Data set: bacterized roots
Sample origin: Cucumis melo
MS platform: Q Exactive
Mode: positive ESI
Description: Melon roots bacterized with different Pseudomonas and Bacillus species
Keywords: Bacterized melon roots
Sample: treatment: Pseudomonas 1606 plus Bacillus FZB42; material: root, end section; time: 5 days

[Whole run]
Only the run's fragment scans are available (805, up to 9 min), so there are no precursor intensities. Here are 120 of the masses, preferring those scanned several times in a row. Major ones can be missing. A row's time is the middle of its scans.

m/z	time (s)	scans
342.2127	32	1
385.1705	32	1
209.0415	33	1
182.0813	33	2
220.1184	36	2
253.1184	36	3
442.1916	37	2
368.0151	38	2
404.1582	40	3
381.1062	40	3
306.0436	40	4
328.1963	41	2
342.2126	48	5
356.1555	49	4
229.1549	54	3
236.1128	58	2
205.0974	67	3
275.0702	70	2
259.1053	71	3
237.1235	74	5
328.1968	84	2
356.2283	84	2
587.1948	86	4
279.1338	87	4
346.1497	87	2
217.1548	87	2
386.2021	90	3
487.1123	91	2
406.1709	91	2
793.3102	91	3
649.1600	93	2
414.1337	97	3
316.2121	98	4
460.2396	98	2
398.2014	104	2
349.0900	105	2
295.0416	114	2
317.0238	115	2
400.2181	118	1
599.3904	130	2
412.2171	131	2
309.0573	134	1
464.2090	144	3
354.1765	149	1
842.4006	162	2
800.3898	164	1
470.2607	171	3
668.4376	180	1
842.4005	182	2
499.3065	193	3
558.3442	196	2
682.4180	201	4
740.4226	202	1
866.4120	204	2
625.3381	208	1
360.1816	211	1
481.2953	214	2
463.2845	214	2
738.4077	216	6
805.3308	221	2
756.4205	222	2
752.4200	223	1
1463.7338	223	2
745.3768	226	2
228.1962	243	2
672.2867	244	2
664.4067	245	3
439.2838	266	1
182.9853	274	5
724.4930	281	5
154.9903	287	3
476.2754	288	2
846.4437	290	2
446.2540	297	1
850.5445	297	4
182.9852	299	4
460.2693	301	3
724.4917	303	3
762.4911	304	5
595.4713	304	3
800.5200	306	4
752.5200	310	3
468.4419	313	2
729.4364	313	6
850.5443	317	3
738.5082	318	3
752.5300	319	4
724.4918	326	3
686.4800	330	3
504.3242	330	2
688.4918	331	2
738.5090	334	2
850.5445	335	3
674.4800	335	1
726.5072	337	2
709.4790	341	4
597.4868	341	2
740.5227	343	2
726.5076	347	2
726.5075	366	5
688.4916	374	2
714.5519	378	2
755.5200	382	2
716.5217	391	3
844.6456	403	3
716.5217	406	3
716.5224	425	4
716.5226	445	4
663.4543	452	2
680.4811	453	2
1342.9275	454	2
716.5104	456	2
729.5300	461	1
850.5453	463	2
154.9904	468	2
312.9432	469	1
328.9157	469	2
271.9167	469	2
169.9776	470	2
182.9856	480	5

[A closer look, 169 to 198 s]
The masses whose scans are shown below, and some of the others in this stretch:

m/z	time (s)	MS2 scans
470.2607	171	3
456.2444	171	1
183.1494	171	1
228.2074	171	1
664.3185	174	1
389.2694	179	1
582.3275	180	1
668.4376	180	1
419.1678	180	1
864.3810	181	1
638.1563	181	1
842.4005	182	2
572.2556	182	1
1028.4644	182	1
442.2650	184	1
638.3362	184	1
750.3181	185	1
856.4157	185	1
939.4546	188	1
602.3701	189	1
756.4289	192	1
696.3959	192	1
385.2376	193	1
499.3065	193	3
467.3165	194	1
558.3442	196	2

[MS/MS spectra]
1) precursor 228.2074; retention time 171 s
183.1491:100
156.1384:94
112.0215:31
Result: Tentative composition C12H26N3O+. This scan alone may not settle the call.
Annotated peaks:
  183.1491 = C10H19N2O+ (loss of C2H7N)
  156.1384 = C9H18NO+ (loss of C3H8N2)

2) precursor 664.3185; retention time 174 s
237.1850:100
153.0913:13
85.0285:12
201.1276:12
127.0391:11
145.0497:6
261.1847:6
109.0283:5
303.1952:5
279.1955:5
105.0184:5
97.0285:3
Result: Ranked ion formulas (unconfirmed): C30H50NO15+, score 0.83. Top candidate: [M+NH4]+ of C30H46O15. Under C30H50NO15+: fragments: 303.1952 C19H27O3+, 279.1955 C17H27O3+, 261.1847 C17H25O2+, 237.1850 C15H25O2+, 201.1276 C14H17O+, 153.0913 C9H13O2+, 145.0497 C6H9O4+, 127.0391 C6H7O3+, 109.0283 C6H5O2+, 105.0184 C3H5O4+, 85.0285 C4H5O2+.

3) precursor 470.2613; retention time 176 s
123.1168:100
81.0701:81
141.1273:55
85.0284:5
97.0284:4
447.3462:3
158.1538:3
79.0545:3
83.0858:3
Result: Tentative composition C20H40NO11+.
Annotated peaks:
  141.1273 = C9H17O+
  123.1168 = C9H15+
  97.0284 = C5H5O2+
  85.0284 = C4H5O2+
  81.0701 = C6H9+

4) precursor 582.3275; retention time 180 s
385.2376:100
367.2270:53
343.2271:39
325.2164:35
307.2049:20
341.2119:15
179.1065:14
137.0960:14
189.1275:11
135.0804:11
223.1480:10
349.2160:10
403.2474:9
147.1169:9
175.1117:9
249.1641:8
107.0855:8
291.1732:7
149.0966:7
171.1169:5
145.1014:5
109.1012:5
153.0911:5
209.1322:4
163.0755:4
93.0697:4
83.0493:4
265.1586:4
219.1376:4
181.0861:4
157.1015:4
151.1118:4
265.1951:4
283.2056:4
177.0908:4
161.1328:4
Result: [M+NH4]+ of C30H44O10; a weak lead is CC(=O)C1C(O)CC2(C)C3CC=C4C(CC(OC5OC(CO)C(O)C(O)C5O)C(=O)C4(C)C)C3(C)C(=O)CC12C or something close to it. Likely class: Steroids and steroid derivatives.
Structure candidates for C30H44O10 [M+NH4]+, most likely first:
  CC(=O)C1C(O)CC2(C)C3CC=C4C(CC(OC5OC(CO)C(O)C(O)C5O)C(=O)C4(C)C)C3(C)C(=O)CC12C 39%
  something else 61%
Annotated peaks:
  403.2474 = C24H35O5+ (loss of C6H13NO5)
  385.2376 = C24H33O4+ (loss of C6H15NO6)
  343.2271 = C22H31O3+
  341.2119 = C22H29O3+
  325.2164 = C22H29O2+
  307.2049 = C22H27O+
  265.1951 = C20H25+
  265.1586 = C19H21O+
  249.1641 = C19H21+
  223.1480 = C17H19+
  219.1376 = C14H19O2+
  209.1322 = C16H17+
  189.1275 = C13H17O+
  181.0861 = C10H13O3+
  179.1065 = C11H15O2+
  175.1117 = C12H15O+
  171.1169 = C13H15+
  163.0755 = C10H11O2+
  157.1015 = C12H13+
  153.0911 = C9H13O2+
  151.1118 = C10H15O+
  149.0966 = C10H13O+
  147.1169 = C11H15+
  145.1014 = C11H13+
  137.0960 = C9H13O+
  135.0804 = C9H11O+
  109.1012 = C8H13+
  107.0855 = C8H11+
  93.0697 = C7H9+
  83.0493 = C5H7O+

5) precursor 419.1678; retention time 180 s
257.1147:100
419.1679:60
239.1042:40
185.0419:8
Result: Ion C20H28NaO8+, likely [M+Na]+ of C20H28O8; structure open.
Structure candidates for C20H28O8 [M+Na]+, most likely first:
  Pteroside C, Cc1cc2c(c(C)c1CCOC1OC(CO)C(O)C(O)C1O)C(=O)C(C)C2O 11%
  Pteroside P, Cc1c(CCOC2OC(CO)C(O)C(O)C2O)c(CO)cc2c1C(=O)C(C)C2 7%
  something else 82%
Annotated peaks:
  419.1679 = C20H28NaO8+ precursor
  257.1147 = C14H18NaO3+ (loss of C6H10O5)
  239.1042 = C14H16NaO2+ (loss of C6H12O6)
  185.0419 = C6H10NaO5+

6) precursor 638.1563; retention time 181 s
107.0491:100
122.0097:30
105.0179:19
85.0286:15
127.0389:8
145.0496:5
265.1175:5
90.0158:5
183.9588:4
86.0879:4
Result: Fragments with one fitting formula: 145.0496 C6H9O4+, 127.0389 C6H7O3+, 107.0491 C7H7O+, 105.0179 C3H5O4+, 85.0286 C4H5O2+.

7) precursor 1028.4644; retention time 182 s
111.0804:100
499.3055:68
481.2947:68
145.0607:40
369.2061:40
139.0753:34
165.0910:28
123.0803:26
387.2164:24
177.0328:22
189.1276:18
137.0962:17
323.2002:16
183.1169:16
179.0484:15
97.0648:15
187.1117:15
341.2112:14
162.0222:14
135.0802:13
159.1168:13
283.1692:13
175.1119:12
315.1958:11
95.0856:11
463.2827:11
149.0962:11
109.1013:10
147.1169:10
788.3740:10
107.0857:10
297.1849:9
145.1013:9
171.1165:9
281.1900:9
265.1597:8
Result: Ion C48H74N3O19S+, likely [M+H]+ of C48H73N3O19S; structure open. Likely class: Steroids and steroid derivatives.
Annotated peaks:
  788.3740 = C34H62NO17S+
  463.2827 = C22H43N2O6S+
  315.1958 = C20H27O3+
  265.1597 = C19H21O+
  189.1276 = C13H17O+
  187.1117 = C13H15O+
  183.1169 = C14H15+
  175.1119 = C12H15O+
  171.1165 = C13H15+
  165.0910 = C10H13O2+
  162.0222 = C5H8NO3S+
  159.1168 = C12H15+
  149.0962 = C10H13O+
  147.1169 = C11H15+
  145.1013 = C11H13+
  145.0607 = C5H9N2O3+
  139.0753 = C8H11O2+
  137.0962 = C9H13O+
  135.0802 = C9H11O+
  123.0803 = C8H11O+
  111.0804 = C7H11O+
  109.1013 = C8H13+
  107.0857 = C8H11+
  97.0648 = C6H9O+
  95.0856 = C7H11+

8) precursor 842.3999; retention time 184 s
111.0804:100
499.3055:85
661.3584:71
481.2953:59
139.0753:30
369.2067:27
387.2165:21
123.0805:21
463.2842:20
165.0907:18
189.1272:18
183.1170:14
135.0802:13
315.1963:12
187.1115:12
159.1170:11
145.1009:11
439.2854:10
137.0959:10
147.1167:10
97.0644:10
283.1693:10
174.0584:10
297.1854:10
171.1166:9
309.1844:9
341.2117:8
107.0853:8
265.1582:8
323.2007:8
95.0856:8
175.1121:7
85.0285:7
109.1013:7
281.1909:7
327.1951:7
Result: Tentative composition C41H64NO15S+.
Annotated peaks:
  661.3584 = C36H53O11+ (loss of C5H11NO4S)
  499.3055 = C30H43O6+
  481.2953 = C30H41O5+
  463.2842 = C30H39O4+
  439.2854 = C28H39O4+
  387.2165 = C23H31O5+
  369.2067 = C23H29O4+
  341.2117 = C22H29O3+
  327.1951 = C21H27O3+
  323.2007 = C22H27O2+
  315.1963 = C20H27O3+
  309.1844 = C21H25O2+
  297.1854 = C20H25O2+
  283.1693 = C19H23O2+
  281.1909 = C20H25O+
  265.1582 = C19H21O+
  189.1272 = C13H17O+
  187.1115 = C13H15O+
  183.1170 = C14H15+
  175.1121 = C12H15O+
  174.0584 = C7H12NO2S+
  171.1166 = C13H15+
  165.0907 = C10H13O2+
  159.1170 = C12H15+
  147.1167 = C11H15+
  145.1009 = C11H13+
  139.0753 = C8H11O2+
  137.0959 = C9H13O+
  135.0802 = C9H11O+
  123.0805 = C8H11O+
  111.0804 = C7H11O+
  109.1013 = C8H13+
  107.0853 = C8H11+
  97.0644 = C6H9O+
  95.0856 = C7H11+
  85.0285 = C4H5O2+

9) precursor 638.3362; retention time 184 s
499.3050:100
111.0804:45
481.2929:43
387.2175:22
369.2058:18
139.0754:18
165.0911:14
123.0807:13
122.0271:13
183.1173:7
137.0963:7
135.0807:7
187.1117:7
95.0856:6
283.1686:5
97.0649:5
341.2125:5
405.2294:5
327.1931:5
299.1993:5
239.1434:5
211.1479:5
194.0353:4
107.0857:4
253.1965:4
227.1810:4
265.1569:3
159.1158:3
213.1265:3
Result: Ion C33H52NO9S+, likely [M+H]+ of C33H51NO9S; structure open.
Structure candidates for C33H51NO9S [M+H]+, most likely first:
  CC1(C)C(=O)C(O)CC2C1=CCC1C2(C)C(=O)CC2(C)C(C(C)(O)C(=O)CC(SCC(N)C(=O)O)C(C)(C)O)C(O)CC12C (in silico) 14%
  something else 86%
Annotated peaks:
  499.3050 = C30H43O6+ (loss of C3H9NO3S)
  405.2294 = C20H37O6S+
  387.2175 = C23H31O5+
  369.2058 = C23H29O4+
  283.1686 = C19H23O2+
  239.1434 = C17H19O+
  211.1479 = C16H19+
  187.1117 = C13H15O+
  183.1173 = C14H15+
  165.0911 = C10H13O2+
  139.0754 = C8H11O2+
  137.0963 = C9H13O+
  135.0807 = C9H11O+
  123.0807 = C8H11O+
  122.0271 = C3H8NO2S+
  111.0804 = C7H11O+
  97.0649 = C6H9O+
  95.0856 = C7H11+

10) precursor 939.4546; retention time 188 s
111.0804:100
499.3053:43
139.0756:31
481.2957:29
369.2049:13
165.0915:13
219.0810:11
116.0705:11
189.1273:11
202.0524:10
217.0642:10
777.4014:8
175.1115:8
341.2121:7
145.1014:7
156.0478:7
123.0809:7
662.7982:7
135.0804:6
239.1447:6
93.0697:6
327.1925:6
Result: Fragments with one fitting formula: 165.0915 C10H13O2+, 145.1014 C11H13+, 139.0756 C8H11O2+, 135.0804 C9H11O+, 123.0809 C8H11O+, 116.0705 C5H10NO2+, 111.0804 C7H11O+, 93.0697 C7H9+.

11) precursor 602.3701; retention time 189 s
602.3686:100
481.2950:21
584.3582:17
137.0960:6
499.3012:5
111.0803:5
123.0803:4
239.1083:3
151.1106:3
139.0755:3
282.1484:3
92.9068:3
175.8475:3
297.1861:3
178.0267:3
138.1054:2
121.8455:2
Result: Tentative composition C34H52NO8+. This scan alone may not settle the call.
Annotated peaks:
  602.3686 = C34H52NO8+ precursor
  584.3582 = C34H50NO7+ (loss of H2O)
  481.2950 = C30H41O5+ (loss of C4H11NO3)
  282.1484 = C18H20NO2+
  178.0267 = C9H6O4+•
  139.0755 = C8H11O2+
  137.0960 = C9H13O+
  123.0803 = C8H11O+
  111.0803 = C7H11O+

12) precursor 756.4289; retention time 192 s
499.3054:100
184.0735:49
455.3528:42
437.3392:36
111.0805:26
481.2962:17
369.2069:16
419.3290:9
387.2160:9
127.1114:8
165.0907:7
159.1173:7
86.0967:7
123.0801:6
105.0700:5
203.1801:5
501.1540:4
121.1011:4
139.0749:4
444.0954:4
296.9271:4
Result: Ranked ion formulas (unconfirmed): C35H67NO14P+, score 0.33; C40H63NNaO11+, score 0.13. Fragments with one fitting formula: 159.1173 C12H15+, 127.1114 C8H15O+, 123.0801 C8H11O+, 111.0805 C7H11O+, 105.0700 C8H9+, 86.0967 C5H12N+.

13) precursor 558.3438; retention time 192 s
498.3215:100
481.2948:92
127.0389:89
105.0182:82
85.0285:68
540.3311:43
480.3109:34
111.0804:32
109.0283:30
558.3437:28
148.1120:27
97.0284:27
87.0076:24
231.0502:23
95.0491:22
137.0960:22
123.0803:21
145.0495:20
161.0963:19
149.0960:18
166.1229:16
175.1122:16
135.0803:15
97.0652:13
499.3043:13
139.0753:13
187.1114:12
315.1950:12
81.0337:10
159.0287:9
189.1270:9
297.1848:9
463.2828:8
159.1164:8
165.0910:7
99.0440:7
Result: [M+H]+ of C32H47NO7; best candidate, uncertain: CC(=O)OC(C)(C)C=CC(=O)C(C)(O)C1C(O)CC2(C)C3CC=C4C(CC(N)C(=O)C4(C)C)C3(C)C(=O)CC12C. This scan alone may not settle the call.
Structure candidates for C32H47NO7 [M+H]+, most likely first:
  CC(=O)OC(C)(C)C=CC(=O)C(C)(O)C1C(O)CC2(C)C3CC=C4C(CC(N)C(=O)C4(C)C)C3(C)C(=O)CC12C 66%
  something else 34%
Annotated peaks:
  558.3437 = C32H48NO7+ precursor
  540.3311 = C32H46NO6+ (loss of H2O)
  499.3043 = C30H43O6+ (loss of C2H5NO)
  498.3215 = C30H44NO5+ (loss of C2H4O2)
  481.2948 = C30H41O5+ (loss of C2H7NO2)
  480.3109 = C30H42NO4+ (loss of C2H6O3)
  463.2828 = C30H39O4+
  315.1950 = C20H27O3+
  297.1848 = C20H25O2+
  231.0502 = C9H11O7+
  189.1270 = C13H17O+
  187.1114 = C13H15O+
  175.1122 = C12H15O+
  166.1229 = C10H16NO+
  165.0910 = C10H13O2+
  161.0963 = C11H13O+
  159.1164 = C12H15+
  159.0287 = C6H7O5+
  149.0960 = C10H13O+
  148.1120 = C10H14N+
  145.0495 = C6H9O4+
  139.0753 = C8H11O2+
  137.0960 = C9H13O+
  135.0803 = C9H11O+
  127.0389 = C6H7O3+
  123.0803 = C8H11O+
  111.0804 = C7H11O+
  109.0283 = C6H5O2+
  105.0182 = C3H5O4+
  99.0440 = C5H7O2+
  97.0652 = C6H9O+
  97.0284 = C5H5O2+
  95.0491 = C6H7O+
  87.0076 = C3H3O3+
  85.0285 = C4H5O2+
  81.0337 = C5H5O+

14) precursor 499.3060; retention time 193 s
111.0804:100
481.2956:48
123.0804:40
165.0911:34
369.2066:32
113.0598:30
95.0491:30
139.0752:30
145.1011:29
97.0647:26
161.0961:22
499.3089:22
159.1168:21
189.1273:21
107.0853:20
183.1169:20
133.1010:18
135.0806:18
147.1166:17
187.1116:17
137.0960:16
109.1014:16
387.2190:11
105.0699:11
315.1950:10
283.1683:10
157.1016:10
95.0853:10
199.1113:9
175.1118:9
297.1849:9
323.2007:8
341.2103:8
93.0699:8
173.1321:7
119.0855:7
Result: Ion formula C30H43O6+; adduct and structure open. Likely class: Steroids and steroid derivatives.
Annotated peaks:
  499.3089 = C30H43O6+ precursor
  481.2956 = C30H41O5+ (loss of H2O)
  369.2066 = C23H29O4+ (loss of C7H14O2)
  341.2103 = C22H29O3+ (loss of C8H14O3)
  323.2007 = C22H27O2+ (loss of C8H16O4)
  315.1950 = C20H27O3+ (loss of C10H16O3)
  297.1849 = C20H25O2+
  283.1683 = C19H23O2+
  199.1113 = C14H15O+
  189.1273 = C13H17O+
  187.1116 = C13H15O+
  183.1169 = C14H15+
  175.1118 = C12H15O+
  173.1321 = C13H17+
  165.0911 = C10H13O2+
  161.0961 = C11H13O+
  159.1168 = C12H15+
  157.1016 = C12H13+
  147.1166 = C11H15+
  145.1011 = C11H13+
  139.0752 = C8H11O2+
  137.0960 = C9H13O+
  135.0806 = C9H11O+
  133.1010 = C10H13+
  123.0804 = C8H11O+
  119.0855 = C9H11+
  113.0598 = C6H9O2+
  111.0804 = C7H11O+
  109.1014 = C8H13+
  107.0853 = C8H11+
  105.0699 = C8H9+
  97.0647 = C6H9O+
  95.0853 = C7H11+
  95.0491 = C6H7O+
  93.0699 = C7H9+

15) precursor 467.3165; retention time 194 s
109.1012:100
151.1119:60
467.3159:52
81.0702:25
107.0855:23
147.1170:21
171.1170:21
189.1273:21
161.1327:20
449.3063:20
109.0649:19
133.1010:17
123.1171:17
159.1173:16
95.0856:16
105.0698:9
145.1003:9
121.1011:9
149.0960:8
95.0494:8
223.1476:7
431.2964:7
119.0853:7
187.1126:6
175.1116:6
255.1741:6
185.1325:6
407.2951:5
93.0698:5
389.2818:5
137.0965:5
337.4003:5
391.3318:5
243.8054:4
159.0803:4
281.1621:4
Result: Ion formula C30H43O4+; adduct and structure open.
Annotated peaks:
  467.3159 = C30H43O4+ precursor
  449.3063 = C30H41O3+ (loss of H2O)
  407.2951 = C28H39O2+ (loss of C2H4O2)
  255.1741 = C18H23O+
  223.1476 = C17H19+
  189.1273 = C13H17O+
  187.1126 = C13H15O+
  185.1325 = C14H17+
  175.1116 = C12H15O+
  171.1170 = C13H15+
  161.1327 = C12H17+
  159.1173 = C12H15+
  159.0803 = C11H11O+
  151.1119 = C10H15O+
  149.0960 = C10H13O+
  147.1170 = C11H15+
  145.1003 = C11H13+
  137.0965 = C9H13O+
  133.1010 = C10H13+
  123.1171 = C9H15+
  121.1011 = C9H13+
  119.0853 = C9H11+
  109.1012 = C8H13+
  109.0649 = C7H9O+
  107.0855 = C8H11+
  105.0698 = C8H9+
  95.0856 = C7H11+
  95.0494 = C6H7O+
  93.0698 = C7H9+
  81.0702 = C6H9+

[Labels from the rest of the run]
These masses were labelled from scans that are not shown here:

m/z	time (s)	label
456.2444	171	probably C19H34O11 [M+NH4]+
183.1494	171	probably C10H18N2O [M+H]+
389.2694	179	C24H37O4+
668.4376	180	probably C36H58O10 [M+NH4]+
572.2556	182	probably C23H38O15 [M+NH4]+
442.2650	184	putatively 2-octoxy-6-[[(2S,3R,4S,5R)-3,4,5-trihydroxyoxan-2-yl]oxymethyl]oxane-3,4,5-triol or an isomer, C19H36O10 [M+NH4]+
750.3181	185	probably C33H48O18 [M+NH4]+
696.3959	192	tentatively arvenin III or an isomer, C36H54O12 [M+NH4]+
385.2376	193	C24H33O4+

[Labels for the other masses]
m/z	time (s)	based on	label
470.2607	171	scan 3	tentatively C20H40NO11+
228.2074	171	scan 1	tentatively C12H26N3O+
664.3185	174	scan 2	unlabelled
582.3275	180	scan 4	tentatively CC(=O)C1C(O)CC2(C)C3CC=C4C(CC(OC5OC(CO)C(O)C(O)C5O)C(=O)C4(C)C)C3(C)C(=O)CC12C or an isomer, C30H44O10 [M+NH4]+
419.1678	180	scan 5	probably C20H28O8 [M+Na]+
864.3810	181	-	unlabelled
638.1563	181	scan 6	unlabelled
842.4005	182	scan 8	tentatively C41H64NO15S+
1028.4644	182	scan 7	probably C48H73N3O19S [M+H]+
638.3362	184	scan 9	probably C33H51NO9S [M+H]+
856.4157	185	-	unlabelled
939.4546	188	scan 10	unlabelled
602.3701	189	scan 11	tentatively C34H52NO8+
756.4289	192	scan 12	unlabelled
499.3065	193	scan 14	C30H43O6+
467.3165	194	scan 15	C30H43O4+
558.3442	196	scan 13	tentatively CC(=O)OC(C)(C)C=CC(=O)C(C)(O)C1C(O)CC2(C)C3CC=C4C(CC(N)C(=O)C4(C)C)C3(C)C(=O)CC12C, C32H47NO7 [M+H]+